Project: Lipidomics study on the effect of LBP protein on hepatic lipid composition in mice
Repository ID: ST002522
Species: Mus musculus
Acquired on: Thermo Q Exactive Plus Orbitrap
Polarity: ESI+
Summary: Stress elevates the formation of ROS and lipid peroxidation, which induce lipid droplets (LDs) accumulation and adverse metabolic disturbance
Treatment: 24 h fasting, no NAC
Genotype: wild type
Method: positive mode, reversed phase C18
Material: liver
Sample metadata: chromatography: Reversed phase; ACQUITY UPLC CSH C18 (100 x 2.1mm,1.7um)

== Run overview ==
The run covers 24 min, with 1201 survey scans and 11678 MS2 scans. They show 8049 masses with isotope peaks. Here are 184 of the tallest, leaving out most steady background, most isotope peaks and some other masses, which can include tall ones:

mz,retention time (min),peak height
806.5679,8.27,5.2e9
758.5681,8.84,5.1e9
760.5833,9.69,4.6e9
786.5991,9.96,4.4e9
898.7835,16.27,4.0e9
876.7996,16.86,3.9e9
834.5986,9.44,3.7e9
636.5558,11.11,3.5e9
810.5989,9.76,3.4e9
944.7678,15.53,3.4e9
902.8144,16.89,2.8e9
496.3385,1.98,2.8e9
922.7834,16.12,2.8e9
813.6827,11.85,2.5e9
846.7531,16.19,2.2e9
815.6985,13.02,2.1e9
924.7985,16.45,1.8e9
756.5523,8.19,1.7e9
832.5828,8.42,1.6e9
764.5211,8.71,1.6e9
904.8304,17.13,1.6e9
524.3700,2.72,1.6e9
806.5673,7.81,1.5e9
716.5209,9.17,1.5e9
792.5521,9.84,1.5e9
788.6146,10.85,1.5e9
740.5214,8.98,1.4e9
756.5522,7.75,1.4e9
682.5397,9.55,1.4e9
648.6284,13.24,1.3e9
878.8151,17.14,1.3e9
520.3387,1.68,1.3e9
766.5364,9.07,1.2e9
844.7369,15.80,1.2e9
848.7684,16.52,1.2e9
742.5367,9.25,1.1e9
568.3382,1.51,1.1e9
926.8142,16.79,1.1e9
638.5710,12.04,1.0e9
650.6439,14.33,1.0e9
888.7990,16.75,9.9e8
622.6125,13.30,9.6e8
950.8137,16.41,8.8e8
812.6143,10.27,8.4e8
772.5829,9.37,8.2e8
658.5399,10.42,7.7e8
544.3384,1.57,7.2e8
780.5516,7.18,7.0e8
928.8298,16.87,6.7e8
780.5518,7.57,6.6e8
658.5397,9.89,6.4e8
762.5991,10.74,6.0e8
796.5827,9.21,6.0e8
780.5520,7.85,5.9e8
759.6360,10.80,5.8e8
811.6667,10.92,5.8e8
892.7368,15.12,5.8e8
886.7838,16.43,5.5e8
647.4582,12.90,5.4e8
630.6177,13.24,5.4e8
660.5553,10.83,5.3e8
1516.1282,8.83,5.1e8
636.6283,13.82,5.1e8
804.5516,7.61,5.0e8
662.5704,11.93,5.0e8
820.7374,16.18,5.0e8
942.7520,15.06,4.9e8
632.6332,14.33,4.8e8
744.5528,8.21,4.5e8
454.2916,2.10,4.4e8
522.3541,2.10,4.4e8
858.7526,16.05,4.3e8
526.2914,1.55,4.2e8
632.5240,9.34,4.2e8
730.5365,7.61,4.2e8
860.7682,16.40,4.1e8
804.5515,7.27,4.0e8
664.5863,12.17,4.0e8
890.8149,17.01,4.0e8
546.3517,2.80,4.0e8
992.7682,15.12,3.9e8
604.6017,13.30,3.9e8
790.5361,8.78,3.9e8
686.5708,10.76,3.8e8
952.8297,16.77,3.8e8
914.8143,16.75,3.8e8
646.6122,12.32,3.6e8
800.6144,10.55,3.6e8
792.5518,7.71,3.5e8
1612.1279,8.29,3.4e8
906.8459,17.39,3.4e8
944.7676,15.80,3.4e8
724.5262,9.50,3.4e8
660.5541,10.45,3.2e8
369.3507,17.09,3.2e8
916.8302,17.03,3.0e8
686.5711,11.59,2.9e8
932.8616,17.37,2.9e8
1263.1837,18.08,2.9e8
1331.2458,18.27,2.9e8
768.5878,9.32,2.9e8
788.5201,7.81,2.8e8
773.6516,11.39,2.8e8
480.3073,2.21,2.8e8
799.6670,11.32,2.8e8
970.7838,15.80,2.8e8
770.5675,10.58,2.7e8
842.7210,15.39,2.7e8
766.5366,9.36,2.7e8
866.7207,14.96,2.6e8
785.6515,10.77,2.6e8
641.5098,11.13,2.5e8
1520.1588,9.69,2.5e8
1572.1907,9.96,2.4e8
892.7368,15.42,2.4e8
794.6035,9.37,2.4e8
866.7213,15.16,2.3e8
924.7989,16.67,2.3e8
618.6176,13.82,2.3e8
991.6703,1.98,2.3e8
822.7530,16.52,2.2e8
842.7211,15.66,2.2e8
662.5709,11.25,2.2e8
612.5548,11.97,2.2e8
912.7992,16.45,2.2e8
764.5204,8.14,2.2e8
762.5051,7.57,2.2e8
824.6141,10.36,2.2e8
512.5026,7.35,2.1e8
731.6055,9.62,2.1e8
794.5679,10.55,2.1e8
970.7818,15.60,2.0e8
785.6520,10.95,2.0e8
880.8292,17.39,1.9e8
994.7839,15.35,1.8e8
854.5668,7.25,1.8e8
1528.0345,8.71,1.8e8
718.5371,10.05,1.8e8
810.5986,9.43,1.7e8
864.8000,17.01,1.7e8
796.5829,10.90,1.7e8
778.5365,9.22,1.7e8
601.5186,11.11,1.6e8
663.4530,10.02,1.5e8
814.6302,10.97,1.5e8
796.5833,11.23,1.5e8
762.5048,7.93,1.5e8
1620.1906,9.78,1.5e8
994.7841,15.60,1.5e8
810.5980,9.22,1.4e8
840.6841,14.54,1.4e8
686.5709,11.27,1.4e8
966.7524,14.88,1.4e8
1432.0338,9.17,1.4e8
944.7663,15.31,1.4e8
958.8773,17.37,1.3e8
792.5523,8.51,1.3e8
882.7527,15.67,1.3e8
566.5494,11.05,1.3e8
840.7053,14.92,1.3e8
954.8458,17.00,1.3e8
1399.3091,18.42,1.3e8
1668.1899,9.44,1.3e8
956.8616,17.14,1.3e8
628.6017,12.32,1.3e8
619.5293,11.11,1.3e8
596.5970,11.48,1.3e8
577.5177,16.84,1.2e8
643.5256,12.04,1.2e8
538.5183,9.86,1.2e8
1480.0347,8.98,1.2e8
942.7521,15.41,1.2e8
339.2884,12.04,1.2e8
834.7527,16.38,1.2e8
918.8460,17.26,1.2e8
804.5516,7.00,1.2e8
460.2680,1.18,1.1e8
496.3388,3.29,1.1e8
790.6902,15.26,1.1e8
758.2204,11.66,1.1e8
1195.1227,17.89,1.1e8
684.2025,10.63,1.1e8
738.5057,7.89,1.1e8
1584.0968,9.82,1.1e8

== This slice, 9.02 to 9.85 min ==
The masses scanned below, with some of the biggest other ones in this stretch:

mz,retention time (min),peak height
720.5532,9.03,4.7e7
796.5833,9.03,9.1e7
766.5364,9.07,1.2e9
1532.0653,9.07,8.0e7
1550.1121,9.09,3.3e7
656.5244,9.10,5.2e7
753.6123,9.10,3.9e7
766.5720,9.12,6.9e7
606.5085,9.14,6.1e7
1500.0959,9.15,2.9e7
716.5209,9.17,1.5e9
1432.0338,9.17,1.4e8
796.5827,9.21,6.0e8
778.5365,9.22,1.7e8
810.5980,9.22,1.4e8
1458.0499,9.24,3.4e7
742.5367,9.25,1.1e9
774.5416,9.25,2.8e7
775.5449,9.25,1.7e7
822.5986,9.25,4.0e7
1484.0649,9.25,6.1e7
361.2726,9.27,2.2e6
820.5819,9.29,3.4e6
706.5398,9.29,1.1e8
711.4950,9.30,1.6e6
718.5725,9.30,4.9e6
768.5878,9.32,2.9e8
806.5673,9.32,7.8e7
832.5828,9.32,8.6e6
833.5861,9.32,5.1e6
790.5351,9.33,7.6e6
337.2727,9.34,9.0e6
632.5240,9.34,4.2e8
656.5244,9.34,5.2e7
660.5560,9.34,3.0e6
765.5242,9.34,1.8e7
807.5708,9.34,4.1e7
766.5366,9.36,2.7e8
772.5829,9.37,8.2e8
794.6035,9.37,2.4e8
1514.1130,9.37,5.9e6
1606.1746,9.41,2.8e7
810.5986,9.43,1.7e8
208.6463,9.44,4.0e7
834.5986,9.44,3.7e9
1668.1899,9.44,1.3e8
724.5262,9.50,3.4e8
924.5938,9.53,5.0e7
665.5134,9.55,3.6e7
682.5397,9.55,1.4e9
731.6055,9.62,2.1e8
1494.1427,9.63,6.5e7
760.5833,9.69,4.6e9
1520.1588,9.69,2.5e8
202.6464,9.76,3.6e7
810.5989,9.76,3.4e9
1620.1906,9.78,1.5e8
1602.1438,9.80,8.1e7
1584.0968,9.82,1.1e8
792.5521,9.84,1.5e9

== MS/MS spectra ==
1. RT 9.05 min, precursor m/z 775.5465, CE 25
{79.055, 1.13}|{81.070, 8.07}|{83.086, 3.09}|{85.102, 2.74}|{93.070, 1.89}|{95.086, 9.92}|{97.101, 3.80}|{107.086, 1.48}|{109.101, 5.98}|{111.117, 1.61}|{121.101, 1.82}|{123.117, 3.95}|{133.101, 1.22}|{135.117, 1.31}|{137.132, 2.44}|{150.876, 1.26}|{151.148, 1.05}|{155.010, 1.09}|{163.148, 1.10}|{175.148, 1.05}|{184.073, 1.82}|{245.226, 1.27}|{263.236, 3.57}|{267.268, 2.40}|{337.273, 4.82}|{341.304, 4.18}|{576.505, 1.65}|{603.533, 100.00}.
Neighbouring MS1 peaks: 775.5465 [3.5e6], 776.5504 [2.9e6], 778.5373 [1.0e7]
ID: Best ion formula, uncertain: C42H80O10P+.

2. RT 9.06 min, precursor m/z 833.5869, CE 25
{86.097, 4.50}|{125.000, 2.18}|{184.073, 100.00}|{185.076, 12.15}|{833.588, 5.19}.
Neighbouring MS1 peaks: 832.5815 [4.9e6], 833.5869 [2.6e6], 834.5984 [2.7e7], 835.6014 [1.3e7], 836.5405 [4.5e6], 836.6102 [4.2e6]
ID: [M+H]+ of PC 40:7, C48H82NO8P. The selected precursor is its M+1 isotope peak.

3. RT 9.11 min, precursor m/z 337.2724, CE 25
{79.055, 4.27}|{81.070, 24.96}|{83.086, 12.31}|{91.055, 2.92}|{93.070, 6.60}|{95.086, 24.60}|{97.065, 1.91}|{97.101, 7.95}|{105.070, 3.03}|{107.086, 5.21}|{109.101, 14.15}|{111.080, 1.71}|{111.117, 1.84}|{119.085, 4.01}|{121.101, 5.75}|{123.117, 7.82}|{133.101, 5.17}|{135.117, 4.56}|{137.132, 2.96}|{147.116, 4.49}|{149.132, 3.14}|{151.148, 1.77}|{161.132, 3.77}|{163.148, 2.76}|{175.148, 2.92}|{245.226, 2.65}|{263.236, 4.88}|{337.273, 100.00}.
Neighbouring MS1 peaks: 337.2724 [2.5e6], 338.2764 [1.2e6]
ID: Assigned product ions: 109.101 C8H13+, 95.086 C7H11+, 81.070 C6H9+. C21H37O3+; most likely C21H38O4 as [M+H-H2O]+. No structure assigned.

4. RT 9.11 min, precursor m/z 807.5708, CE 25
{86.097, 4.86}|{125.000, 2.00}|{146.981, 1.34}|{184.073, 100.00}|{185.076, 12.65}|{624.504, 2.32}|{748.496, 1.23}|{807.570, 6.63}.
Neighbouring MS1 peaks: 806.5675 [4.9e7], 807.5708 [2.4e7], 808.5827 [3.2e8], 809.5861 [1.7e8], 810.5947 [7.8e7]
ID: Probably PC 38:6, C46H80NO8P, as [M+H]+. The selected precursor is its M+1 isotope peak.

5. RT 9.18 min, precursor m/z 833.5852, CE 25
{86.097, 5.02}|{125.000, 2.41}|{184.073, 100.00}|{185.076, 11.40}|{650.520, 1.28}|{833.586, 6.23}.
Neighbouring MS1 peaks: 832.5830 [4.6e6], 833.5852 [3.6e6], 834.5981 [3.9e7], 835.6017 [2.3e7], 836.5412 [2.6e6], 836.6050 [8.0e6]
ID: [M+H]+ of PC 40:7, C48H82NO8P. The selected precursor is its M+1 isotope peak.

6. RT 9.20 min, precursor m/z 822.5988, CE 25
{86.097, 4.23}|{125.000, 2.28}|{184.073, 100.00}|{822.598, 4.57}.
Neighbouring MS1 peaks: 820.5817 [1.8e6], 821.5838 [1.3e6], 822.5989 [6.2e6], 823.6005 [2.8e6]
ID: Best ion formula, uncertain: C47H85NO8P+.

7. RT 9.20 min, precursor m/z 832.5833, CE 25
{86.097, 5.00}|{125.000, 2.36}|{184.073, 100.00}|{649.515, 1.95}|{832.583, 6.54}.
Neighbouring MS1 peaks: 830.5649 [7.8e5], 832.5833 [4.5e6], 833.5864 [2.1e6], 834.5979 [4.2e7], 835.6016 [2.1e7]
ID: C48H83NO8P+; most likely C48H82NO8P as [M+H]+. No structure assigned.

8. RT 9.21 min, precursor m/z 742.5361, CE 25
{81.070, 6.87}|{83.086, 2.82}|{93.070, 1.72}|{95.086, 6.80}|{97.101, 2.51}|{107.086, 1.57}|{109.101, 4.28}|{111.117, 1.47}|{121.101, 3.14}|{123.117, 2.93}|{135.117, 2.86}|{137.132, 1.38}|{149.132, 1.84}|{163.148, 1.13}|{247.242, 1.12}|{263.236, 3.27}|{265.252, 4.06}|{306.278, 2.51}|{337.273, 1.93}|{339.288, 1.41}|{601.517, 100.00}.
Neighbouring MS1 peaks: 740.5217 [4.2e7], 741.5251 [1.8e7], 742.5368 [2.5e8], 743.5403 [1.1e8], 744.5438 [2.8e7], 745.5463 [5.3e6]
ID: Fragments are those of a phosphatidylethanolamine. Mass fits PE 36:3, C41H76NO8P, as [M+H]+. Only the total of carbons and double bonds is known.

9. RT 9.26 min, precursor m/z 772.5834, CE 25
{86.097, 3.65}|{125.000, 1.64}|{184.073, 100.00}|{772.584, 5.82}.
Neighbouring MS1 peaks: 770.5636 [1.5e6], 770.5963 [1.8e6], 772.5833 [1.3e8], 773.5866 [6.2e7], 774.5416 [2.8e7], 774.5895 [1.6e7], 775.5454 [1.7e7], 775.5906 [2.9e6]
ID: C43H83NO8P+; most likely C43H82NO8P as [M+H]+. No structure assigned. Class: Glycerophospholipids.

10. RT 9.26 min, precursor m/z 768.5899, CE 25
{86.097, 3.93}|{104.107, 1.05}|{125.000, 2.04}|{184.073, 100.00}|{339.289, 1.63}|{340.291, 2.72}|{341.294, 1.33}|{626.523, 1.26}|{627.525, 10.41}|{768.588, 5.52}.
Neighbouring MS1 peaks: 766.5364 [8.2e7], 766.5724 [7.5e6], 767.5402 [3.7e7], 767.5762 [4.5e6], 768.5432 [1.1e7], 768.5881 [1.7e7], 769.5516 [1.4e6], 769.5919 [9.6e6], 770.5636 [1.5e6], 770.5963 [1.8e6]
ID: Level 3: PC O-36:4 | C44H82NO7P | [M+H]+.

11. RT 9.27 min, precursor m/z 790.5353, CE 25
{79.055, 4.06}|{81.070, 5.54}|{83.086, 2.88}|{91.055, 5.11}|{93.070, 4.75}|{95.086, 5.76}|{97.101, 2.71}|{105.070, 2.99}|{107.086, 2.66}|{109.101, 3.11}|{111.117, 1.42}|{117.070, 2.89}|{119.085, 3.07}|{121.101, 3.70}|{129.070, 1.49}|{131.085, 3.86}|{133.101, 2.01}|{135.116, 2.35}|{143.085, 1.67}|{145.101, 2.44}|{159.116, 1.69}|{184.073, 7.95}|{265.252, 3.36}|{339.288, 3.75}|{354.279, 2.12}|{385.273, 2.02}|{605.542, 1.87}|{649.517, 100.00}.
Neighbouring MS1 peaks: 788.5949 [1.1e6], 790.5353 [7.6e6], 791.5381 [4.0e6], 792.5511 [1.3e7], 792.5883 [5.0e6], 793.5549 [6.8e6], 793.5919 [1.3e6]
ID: The ion is C45H77NO8P+.

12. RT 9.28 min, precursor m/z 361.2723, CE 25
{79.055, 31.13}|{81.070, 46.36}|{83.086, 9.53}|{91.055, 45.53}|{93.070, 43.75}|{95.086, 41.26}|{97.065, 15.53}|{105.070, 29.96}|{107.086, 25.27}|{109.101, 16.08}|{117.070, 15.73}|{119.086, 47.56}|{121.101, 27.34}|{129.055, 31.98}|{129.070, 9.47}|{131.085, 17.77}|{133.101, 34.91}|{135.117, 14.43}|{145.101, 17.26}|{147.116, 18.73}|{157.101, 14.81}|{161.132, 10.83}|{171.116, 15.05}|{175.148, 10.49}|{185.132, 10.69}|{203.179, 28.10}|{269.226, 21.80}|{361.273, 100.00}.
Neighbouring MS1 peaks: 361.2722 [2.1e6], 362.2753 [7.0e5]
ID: The ion is C23H37O3+.

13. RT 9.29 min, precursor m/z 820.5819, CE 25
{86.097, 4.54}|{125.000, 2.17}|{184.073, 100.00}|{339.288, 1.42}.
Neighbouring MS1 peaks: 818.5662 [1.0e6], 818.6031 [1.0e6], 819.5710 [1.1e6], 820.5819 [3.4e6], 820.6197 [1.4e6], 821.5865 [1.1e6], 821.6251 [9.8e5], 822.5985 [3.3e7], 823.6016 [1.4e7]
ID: Peaks explained: 184.073 C5H15NO4P+, 86.097 C5H12N+. C47H83NO8P+; most likely C47H82NO8P as [M+H]+. No structure assigned.

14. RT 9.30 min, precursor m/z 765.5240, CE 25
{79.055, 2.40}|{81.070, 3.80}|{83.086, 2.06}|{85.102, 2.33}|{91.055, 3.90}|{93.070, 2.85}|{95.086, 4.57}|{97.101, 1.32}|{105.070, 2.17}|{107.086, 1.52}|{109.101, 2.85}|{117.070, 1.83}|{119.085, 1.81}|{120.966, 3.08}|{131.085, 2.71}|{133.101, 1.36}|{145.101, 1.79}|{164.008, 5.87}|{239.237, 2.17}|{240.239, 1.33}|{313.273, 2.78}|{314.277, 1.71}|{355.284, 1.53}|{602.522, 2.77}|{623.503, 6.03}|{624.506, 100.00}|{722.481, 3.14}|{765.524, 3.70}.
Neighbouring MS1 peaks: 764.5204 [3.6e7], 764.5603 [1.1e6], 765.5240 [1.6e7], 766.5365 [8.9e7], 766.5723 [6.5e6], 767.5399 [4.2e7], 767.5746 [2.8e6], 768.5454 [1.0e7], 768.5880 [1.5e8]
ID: The ion is C43H75NO8P+. Class: Glycerophospholipids. The selected precursor is its M+1 isotope peak.

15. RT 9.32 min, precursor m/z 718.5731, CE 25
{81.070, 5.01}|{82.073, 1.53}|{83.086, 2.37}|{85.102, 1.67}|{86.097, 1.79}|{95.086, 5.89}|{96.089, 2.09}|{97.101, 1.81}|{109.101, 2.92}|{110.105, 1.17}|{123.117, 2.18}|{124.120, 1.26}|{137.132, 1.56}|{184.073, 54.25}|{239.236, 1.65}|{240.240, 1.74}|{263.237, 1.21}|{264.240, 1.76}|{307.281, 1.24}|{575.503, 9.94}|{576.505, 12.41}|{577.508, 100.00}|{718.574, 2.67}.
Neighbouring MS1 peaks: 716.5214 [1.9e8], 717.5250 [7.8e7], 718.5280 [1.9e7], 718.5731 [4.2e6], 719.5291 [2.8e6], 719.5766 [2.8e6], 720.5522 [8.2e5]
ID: C40H81NO7P+; most likely C40H80NO7P as [M+H]+. No structure assigned. Class: Glycerophospholipids. A better scan would help confirm this. The spectrum may be mixed.

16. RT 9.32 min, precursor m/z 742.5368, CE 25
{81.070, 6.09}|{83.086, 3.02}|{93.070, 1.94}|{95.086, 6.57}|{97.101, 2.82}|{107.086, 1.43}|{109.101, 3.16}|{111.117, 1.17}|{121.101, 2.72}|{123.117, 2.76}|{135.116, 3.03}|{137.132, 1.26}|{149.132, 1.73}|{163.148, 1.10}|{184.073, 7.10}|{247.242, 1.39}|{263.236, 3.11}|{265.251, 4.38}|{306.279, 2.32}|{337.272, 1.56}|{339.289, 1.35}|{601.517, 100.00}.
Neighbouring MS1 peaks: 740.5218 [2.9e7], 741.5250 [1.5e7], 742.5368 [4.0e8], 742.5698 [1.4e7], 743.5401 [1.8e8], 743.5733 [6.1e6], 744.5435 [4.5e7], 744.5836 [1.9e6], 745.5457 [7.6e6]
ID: The ion is C41H77NO8P+.

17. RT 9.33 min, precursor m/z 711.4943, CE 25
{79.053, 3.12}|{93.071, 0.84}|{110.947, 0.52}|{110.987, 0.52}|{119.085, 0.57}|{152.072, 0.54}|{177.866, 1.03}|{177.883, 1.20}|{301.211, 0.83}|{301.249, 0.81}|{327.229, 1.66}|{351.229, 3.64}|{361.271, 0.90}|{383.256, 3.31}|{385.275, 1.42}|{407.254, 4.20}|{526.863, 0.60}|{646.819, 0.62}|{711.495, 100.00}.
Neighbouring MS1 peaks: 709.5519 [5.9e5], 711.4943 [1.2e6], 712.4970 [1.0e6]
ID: Best ion formula, uncertain: C45H68NaO5+. Another ion of the same compound would help confirm this.

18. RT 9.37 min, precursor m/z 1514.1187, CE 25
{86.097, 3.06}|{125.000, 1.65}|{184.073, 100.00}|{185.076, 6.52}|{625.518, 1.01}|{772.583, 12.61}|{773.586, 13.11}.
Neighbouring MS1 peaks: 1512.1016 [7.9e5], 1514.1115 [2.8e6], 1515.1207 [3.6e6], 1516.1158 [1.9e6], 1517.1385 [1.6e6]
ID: Probably PC 33:1, C41H80NO8P, as [2M+Na]+. Another ion of the same compound would help confirm this.

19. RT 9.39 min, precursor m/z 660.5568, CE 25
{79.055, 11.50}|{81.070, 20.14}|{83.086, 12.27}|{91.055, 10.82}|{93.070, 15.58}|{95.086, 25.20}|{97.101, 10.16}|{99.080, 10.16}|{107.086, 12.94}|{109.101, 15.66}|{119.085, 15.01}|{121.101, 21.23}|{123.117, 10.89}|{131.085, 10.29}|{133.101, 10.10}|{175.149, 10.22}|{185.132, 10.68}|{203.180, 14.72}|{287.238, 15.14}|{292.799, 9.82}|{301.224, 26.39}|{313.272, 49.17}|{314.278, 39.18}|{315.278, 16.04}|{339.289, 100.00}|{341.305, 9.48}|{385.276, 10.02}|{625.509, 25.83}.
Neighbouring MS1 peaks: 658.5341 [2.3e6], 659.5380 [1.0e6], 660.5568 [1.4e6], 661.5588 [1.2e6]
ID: Assigned ions: 339.289 C21H39O3+, 121.101 C9H13+, 109.101 C8H13+, 95.086 C7H11+, 93.070 C7H9+, 81.070 C6H9+. Best ion formula, uncertain: C41H74NO5+.

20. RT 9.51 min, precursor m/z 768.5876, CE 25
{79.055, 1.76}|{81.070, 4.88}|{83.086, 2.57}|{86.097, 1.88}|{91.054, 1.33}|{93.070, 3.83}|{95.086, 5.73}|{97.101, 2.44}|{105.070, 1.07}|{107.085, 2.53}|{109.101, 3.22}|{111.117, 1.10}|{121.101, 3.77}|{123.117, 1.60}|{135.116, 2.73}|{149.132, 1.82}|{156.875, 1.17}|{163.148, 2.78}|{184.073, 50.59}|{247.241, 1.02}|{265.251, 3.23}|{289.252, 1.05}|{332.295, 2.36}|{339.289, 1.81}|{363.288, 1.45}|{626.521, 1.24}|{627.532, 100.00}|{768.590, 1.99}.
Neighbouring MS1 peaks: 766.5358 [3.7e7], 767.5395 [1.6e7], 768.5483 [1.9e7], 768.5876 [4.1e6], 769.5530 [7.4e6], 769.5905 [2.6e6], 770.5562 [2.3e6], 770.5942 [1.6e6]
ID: The ion is C44H83NO7P+. The spectrum may be mixed.

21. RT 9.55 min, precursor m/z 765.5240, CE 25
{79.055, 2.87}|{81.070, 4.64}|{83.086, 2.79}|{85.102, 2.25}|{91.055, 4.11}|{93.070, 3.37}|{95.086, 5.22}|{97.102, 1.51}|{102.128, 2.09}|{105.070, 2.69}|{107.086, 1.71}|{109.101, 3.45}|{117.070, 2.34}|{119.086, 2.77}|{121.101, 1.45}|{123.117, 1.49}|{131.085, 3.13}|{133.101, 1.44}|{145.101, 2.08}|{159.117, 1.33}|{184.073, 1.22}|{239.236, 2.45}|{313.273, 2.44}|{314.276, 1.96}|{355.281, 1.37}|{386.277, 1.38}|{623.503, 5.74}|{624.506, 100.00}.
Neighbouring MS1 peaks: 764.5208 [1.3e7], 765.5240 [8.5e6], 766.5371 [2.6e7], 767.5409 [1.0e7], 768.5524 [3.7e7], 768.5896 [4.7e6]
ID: The ion is C43H75NO8P+. Class: Glycerophospholipids. The selected precursor is its M+1 isotope peak.

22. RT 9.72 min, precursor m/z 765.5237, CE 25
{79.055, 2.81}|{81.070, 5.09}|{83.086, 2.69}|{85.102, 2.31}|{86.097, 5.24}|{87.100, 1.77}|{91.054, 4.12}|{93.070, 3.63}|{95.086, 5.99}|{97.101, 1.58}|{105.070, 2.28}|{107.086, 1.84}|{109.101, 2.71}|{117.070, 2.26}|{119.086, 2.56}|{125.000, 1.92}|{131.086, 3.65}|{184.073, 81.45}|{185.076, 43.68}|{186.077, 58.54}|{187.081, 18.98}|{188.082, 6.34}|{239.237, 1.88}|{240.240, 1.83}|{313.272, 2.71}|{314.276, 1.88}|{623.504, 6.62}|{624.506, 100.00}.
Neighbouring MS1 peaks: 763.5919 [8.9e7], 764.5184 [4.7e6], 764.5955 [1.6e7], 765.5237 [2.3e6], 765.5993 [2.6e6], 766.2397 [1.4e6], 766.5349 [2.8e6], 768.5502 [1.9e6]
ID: The ion is C43H75NO8P+. Class: Glycerophospholipids. The selected precursor is its M+1 isotope peak. The spectrum may be mixed.

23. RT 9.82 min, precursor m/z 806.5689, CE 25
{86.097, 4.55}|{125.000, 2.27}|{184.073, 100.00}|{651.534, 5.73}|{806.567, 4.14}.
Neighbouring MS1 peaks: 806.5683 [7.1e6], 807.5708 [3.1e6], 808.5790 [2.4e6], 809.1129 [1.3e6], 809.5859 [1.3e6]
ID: Assigned product ions: 184.073 C5H15NO4P+, 86.097 C5H12N+. C46H81NO8P+; most likely C46H80NO8P as [M+H]+. No structure assigned.

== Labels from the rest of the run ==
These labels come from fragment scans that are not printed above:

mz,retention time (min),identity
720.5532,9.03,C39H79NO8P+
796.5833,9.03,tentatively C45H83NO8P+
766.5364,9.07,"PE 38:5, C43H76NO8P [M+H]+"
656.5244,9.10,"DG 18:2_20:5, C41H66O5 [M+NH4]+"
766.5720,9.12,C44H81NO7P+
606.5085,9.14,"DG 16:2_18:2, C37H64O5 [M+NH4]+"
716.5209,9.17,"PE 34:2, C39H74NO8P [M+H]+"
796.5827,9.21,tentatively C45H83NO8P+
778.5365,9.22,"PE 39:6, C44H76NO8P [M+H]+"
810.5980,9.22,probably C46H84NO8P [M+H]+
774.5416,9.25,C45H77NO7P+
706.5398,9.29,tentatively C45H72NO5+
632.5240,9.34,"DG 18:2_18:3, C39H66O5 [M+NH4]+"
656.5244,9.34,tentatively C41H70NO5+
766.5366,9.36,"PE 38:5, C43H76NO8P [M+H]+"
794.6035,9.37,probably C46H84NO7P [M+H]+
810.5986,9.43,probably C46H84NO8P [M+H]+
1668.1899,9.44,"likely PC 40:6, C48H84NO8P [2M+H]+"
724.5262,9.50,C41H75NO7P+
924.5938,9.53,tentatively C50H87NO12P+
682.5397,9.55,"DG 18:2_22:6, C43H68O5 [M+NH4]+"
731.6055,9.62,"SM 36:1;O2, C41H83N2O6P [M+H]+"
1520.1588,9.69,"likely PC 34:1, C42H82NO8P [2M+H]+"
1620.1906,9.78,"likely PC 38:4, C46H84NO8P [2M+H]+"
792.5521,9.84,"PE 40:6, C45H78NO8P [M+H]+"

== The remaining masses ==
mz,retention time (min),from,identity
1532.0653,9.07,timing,probably [2M+H]+ of the molecule that gives 766.5364 (PE 38:5)
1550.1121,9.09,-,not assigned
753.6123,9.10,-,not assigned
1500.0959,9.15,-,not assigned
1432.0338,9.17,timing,probably [2M+H]+ of the molecule that gives 716.5209 (PE 34:2)
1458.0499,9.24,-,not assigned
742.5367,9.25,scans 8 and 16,"PE 36:3, C41H76NO8P [M+H]+"
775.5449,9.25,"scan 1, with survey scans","probably an isotope peak of 774.5416, and not the ion that its scan alone suggests"
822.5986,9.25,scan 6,tentatively C47H85NO8P+
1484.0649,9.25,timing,probably [2M+H]+ of the molecule that gives 742.5367 (PE 36:3)
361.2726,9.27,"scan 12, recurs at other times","C23H37O3+ (perhaps background, or a peak's tail)"
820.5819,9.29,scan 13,probably C47H82NO8P [M+H]+
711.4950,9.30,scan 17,tentatively C45H68NaO5+
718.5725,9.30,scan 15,probably C40H80NO7P [M+H]+ (the spectrum may be mixed)
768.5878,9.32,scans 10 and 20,"PC O-36:4, C44H82NO7P [M+H]+"
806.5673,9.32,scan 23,probably C46H80NO8P [M+H]+
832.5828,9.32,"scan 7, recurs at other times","probably C48H82NO8P [M+H]+ (perhaps background, or a peak's tail)"
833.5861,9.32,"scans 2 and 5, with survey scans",probably an isotope peak of 832.5828
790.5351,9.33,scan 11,probably C45H77NO8P+
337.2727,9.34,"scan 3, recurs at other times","probably C21H38O4 [M+H-H2O]+ (perhaps background, or a peak's tail)"
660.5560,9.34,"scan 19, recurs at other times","tentatively C41H74NO5+ (perhaps background, or a peak's tail)"
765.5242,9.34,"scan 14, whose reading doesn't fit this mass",not assigned
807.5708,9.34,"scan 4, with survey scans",probably an isotope peak of 806.5673
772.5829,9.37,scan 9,probably C43H82NO8P [M+H]+
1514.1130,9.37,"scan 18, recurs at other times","likely PC 33:1, C41H80NO8P [2M+Na]+ (perhaps background, or a peak's tail)"
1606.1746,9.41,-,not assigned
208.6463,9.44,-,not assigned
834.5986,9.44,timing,probably [M+H]+ of the molecule that gives 1668.1899 (likely PC 40:6)
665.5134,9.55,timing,probably [M+H]+ of the molecule that gives 682.5397 (DG 18:2_22:6)
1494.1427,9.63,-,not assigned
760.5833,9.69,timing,probably [M+H]+ of the molecule that gives 1520.1588 (likely PC 34:1)
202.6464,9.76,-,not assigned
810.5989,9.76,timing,probably [M+H]+ of the molecule that gives 1620.1906 (likely PC 38:4)
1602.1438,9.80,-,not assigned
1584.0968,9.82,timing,probably [2M+H]+ of the molecule that gives 792.5521 (PE 40:6)

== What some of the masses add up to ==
- At 9.07 min, 2 masses probably come from one molecule, PE 38:5 (C43H76NO8P): 766.5364 [M+H]+ and 1532.0653 [2M+H]+.
- At 9.17 min, 2 masses probably come from one molecule, PE 34:2 (C39H74NO8P): 716.5209 [M+H]+ and 1432.0338 [2M+H]+.
- At 9.25 min, 2 masses probably come from one molecule, PE 36:3 (C41H76NO8P): 742.5367 [M+H]+ and 1484.0649 [2M+H]+.
- At 9.44 min, 2 masses probably come from one molecule, likely PC 40:6 (C48H84NO8P): 1668.1899 [2M+H]+ and 834.5986 [M+H]+.
- At 9.55 min, 2 masses probably come from one molecule, DG 18:2_22:6 (C43H68O5): 682.5397 [M+NH4]+ and 665.5134 [M+H]+.
- At 9.69 min, 2 masses probably come from one molecule, likely PC 34:1 (C42H82NO8P): 1520.1588 [2M+H]+ and 760.5833 [M+H]+.
- At 9.78 min, 2 masses probably come from one molecule, likely PC 38:4 (C46H84NO8P): 1620.1906 [2M+H]+ and 810.5989 [M+H]+.
- At 9.84 min, 2 masses probably come from one molecule, PE 40:6 (C45H78NO8P): 792.5521 [M+H]+ and 1584.0968 [2M+H]+.